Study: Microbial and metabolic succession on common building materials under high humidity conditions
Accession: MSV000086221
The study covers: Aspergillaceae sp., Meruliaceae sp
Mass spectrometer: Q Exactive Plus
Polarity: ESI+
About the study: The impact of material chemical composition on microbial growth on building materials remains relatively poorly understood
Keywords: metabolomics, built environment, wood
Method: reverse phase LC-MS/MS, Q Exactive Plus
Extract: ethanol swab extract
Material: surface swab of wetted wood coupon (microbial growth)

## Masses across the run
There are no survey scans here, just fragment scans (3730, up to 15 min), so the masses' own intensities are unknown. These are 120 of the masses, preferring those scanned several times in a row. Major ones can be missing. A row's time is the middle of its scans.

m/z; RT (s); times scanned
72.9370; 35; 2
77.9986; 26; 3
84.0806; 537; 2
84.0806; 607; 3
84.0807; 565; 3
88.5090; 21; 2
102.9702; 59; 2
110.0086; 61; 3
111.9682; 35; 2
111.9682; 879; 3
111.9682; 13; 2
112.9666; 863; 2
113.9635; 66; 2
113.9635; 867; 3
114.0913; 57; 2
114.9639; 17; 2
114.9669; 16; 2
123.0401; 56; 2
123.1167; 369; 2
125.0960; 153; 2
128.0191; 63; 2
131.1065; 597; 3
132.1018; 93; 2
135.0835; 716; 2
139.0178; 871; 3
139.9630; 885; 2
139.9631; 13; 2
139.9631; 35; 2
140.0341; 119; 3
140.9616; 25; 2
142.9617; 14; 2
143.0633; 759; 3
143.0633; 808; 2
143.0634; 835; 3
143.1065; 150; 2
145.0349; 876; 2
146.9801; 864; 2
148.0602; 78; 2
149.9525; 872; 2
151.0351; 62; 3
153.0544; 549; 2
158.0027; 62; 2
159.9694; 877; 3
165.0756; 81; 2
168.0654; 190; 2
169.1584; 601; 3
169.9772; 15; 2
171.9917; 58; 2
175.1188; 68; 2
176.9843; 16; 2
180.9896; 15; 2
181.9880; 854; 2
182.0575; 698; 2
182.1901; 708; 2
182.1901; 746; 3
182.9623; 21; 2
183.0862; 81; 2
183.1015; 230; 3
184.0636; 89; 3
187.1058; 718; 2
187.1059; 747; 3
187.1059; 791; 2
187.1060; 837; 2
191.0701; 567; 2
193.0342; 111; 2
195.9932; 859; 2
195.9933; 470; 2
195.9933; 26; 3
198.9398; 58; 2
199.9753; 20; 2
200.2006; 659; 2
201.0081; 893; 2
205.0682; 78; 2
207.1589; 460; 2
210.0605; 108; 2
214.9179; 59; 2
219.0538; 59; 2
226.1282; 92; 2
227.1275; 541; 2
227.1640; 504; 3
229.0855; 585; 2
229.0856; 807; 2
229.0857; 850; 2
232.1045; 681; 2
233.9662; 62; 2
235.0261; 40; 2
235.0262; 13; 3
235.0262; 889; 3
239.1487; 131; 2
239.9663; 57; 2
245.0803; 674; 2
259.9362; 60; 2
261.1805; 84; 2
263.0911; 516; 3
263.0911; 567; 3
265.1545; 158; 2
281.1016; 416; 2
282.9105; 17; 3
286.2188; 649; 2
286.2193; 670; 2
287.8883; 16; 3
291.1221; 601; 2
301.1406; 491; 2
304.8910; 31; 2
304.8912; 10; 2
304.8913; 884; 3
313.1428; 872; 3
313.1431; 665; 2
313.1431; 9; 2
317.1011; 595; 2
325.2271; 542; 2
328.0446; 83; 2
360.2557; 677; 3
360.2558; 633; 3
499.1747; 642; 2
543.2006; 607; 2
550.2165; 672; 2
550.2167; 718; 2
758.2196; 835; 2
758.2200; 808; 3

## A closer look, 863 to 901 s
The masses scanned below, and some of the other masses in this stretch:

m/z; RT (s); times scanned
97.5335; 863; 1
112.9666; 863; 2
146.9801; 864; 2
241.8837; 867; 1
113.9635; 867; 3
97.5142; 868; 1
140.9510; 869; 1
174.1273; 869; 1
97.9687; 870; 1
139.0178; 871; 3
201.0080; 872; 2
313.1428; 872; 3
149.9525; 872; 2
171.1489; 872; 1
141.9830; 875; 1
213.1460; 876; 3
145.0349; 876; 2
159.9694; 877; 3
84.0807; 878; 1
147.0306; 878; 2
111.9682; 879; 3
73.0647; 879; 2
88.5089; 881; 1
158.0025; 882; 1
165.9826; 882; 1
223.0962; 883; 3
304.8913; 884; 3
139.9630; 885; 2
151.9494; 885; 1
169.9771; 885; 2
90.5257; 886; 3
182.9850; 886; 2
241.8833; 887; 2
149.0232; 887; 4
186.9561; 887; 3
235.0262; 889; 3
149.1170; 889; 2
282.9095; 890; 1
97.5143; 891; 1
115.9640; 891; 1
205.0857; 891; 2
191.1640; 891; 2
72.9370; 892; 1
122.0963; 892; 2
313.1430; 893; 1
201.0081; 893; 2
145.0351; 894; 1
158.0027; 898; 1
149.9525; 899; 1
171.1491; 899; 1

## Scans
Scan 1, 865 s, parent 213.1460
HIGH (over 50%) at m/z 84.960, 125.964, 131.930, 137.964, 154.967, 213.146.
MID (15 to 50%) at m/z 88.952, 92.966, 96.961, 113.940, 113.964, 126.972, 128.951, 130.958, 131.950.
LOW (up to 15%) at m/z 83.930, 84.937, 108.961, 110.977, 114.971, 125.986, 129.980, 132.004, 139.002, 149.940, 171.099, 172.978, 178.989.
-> Reads as inorganic or metal-containing ion. Estimated probability 0.80.

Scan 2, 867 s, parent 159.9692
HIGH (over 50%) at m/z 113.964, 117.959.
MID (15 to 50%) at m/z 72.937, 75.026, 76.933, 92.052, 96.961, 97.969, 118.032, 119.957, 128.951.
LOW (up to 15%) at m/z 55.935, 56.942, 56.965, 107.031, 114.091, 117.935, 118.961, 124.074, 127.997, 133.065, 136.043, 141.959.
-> Reads as inorganic or metal-containing ion. Estimated probability 0.80.

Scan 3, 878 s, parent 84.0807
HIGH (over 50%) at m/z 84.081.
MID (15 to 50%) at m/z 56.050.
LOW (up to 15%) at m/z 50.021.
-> Ion formula C5H10N+; adduct and structure open. Estimated probability 1.00.
Peak formulas, by exact mass: 84.081: C5H10N+ (precursor); 56.050: C3H6N+ (loss of C2H4)

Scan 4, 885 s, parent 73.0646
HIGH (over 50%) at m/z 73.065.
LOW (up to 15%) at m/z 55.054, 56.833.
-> Ion formula C4H9O+; adduct and structure open. A better scan would help confirm this.

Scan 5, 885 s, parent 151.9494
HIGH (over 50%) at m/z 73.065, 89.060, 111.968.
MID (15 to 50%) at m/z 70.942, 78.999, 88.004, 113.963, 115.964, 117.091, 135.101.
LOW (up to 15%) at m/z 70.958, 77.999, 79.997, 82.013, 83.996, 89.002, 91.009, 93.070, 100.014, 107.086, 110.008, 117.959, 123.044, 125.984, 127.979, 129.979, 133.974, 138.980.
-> No confident formula. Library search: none.

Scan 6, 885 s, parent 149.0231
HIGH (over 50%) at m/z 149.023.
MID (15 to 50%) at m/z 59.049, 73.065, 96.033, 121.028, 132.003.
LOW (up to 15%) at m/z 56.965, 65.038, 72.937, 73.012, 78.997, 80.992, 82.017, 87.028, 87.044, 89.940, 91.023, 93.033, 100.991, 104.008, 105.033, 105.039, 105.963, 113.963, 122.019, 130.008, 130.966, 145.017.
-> Ion formula C8H5O3+; adduct and structure open. Possibly formed in the source.

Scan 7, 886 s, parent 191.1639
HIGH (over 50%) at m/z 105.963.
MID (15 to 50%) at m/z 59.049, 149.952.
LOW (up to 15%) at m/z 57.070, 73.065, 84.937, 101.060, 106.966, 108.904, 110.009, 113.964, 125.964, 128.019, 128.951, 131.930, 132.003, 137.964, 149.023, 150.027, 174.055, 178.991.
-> Ion C10H23O3+, likely [M+H]+ of C10H22O3; structure open. Some main peaks are unassigned, so the spectrum may be mixed.

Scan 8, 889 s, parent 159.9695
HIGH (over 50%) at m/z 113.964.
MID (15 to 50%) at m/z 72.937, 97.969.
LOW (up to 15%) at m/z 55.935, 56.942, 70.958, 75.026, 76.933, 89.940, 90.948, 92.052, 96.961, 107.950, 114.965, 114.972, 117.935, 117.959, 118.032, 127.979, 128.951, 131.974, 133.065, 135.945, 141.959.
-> Reads as inorganic or metal-containing ion. Estimated probability 0.80.

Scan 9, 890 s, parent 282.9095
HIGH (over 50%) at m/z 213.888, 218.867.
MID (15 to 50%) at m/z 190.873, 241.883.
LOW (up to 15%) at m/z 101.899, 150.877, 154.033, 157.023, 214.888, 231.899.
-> Reads as inorganic or metal-containing ion. Estimated probability 0.80.

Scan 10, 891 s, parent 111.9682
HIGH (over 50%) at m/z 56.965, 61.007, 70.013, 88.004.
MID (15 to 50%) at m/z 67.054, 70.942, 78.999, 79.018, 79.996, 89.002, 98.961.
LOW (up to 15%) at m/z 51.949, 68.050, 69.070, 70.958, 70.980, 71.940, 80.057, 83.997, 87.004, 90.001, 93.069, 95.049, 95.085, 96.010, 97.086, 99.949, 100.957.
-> No confident formula. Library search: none.

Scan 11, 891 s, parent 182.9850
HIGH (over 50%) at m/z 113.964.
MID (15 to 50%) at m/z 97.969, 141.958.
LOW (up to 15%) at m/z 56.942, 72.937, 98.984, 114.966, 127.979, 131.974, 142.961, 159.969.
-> Reads as inorganic or metal-containing ion. Estimated probability 0.80.

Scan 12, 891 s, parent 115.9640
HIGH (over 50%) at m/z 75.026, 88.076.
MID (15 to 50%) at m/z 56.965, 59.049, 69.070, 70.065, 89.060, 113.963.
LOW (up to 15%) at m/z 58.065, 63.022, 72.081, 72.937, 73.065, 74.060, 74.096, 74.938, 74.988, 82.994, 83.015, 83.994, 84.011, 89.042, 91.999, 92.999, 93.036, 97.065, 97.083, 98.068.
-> No confident formula. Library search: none.

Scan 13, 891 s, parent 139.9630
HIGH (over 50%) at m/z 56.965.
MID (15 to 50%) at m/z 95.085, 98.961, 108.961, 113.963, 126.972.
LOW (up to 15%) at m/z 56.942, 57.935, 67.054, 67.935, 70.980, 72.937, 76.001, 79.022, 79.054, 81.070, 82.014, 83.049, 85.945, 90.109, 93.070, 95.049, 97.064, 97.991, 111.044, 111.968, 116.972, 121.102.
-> Reads as inorganic or metal-containing ion. Estimated probability 0.80.

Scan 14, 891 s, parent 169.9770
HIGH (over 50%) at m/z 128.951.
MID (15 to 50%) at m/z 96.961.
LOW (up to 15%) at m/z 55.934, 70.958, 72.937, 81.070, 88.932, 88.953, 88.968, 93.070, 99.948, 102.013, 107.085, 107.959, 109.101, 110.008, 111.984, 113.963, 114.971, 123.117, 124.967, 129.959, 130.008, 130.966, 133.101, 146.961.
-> Reads as iron adduct ion (FeC4H6N2O2+). Estimated probability 0.97.

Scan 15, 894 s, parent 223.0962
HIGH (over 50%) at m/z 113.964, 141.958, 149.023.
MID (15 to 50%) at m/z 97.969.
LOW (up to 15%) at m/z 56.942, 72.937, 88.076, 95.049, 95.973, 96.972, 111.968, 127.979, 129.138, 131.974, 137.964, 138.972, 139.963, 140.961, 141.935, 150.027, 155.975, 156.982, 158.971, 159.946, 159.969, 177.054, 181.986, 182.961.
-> Ion formula C12H15O4+; adduct and structure open. Some main peaks are unassigned, so the spectrum may be mixed.

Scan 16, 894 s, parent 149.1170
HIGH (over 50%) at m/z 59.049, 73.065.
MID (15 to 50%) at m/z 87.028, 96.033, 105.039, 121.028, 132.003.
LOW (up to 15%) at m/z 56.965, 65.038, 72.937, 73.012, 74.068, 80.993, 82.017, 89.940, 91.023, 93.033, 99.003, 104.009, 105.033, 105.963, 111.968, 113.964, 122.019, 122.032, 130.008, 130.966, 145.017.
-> Ion C7H17O3+, likely [M+H]+ of C7H16O3; structure open.

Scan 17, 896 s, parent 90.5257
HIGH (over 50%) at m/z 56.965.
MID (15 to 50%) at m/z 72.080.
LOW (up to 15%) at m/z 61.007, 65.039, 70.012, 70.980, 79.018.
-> No confident formula. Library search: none.

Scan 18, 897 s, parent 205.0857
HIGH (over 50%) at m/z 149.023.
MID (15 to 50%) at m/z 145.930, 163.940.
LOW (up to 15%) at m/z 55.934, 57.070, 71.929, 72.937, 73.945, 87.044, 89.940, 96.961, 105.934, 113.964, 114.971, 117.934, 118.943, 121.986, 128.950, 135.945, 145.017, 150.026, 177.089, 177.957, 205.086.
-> [M+H-H2O]+ of C12H14O4; a weak lead is Monobutyl phthalate, CCCCOC(=O)c1ccccc1C(=O)O or something close to it. Estimated probability 0.68. Class: Benzene and substituted derivatives.
Structure candidates for C12H14O4 [M+H-H2O]+, most likely first: Monobutyl phthalate, CCCCOC(=O)c1ccccc1C(=O)O 0.27; other 0.73
Peak formulas, by exact mass: 205.086: C12H13O3+ (precursor); 149.023: C8H5O3+ (loss of C4H8); 57.070: C4H9+

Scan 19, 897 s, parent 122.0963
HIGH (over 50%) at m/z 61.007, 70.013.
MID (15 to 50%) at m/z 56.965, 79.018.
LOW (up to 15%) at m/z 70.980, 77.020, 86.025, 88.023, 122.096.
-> Best ion formula, uncertain: C8H12N+. The call may need more than this one scan. Some main peaks are unassigned, so the spectrum may be mixed.

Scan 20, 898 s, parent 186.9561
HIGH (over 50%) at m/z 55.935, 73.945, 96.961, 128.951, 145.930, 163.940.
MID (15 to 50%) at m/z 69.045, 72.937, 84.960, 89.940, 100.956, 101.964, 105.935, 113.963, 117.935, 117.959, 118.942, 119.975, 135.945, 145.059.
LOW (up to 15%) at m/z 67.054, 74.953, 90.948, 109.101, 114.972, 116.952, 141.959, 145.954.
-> Reads as inorganic or metal-containing ion. Estimated probability 0.65.

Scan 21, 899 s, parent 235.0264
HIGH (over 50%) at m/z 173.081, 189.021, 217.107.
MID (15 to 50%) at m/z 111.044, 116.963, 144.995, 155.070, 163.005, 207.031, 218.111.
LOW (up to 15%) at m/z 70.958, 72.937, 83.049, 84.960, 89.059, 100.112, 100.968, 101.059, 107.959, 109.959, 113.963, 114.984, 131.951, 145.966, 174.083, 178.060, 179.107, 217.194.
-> Reads as iron adduct ion (FeC7H15O5+). A better scan would help confirm this. Estimated probability 0.88.

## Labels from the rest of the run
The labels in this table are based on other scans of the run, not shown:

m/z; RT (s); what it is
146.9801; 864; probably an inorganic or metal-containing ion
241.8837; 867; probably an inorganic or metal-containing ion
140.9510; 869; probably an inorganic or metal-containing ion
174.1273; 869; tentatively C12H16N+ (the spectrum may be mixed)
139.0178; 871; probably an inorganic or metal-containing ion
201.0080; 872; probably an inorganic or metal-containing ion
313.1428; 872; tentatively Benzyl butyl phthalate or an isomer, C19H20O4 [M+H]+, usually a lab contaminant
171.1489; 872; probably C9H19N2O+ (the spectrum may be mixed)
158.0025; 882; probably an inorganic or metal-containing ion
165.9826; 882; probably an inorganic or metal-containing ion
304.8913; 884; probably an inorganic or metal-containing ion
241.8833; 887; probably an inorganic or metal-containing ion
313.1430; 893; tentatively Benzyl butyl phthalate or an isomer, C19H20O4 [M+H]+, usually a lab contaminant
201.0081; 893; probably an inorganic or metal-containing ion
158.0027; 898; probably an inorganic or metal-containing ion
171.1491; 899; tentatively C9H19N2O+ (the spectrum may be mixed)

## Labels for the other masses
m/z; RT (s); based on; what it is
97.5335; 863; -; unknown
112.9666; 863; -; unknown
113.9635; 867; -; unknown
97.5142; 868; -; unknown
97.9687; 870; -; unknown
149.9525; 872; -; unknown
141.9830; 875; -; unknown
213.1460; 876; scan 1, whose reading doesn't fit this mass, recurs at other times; unknown (perhaps background, or a peak's tail)
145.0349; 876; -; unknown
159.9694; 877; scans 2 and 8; probably an inorganic or metal-containing ion
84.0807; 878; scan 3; C5H10N+
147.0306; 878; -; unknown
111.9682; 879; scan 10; unknown
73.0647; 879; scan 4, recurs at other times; probably C4H9O+ (perhaps background, or a peak's tail)
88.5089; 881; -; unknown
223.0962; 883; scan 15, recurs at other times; probably C12H15O4+ (the spectrum may be mixed) (perhaps background, or a peak's tail)
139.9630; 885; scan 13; probably an inorganic or metal-containing ion
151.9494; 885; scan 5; unknown
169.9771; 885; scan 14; probably an iron adduct ion
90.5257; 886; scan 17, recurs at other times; unknown (perhaps background, or a peak's tail)
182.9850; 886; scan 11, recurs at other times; probably an inorganic or metal-containing ion (perhaps background, or a peak's tail)
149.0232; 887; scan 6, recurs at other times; probably C8H5O3+ (perhaps background, or a peak's tail)
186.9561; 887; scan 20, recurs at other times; probably an inorganic or metal-containing ion (perhaps background, or a peak's tail)
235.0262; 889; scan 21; probably an iron adduct ion
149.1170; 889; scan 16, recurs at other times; probably C7H16O3 [M+H]+ (perhaps background, or a peak's tail)
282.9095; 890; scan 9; probably an inorganic or metal-containing ion
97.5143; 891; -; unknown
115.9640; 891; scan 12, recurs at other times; unknown (perhaps background, or a peak's tail)
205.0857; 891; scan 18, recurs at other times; tentatively Monobutyl phthalate or an isomer, C12H14O4 [M+H-H2O]+, usually a lab contaminant (perhaps background, or a peak's tail)
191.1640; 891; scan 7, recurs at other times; probably C10H22O3 [M+H]+ (the spectrum may be mixed) (perhaps background, or a peak's tail)
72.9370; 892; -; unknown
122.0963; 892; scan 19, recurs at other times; tentatively C8H12N+ (the spectrum may be mixed) (perhaps background, or a peak's tail)
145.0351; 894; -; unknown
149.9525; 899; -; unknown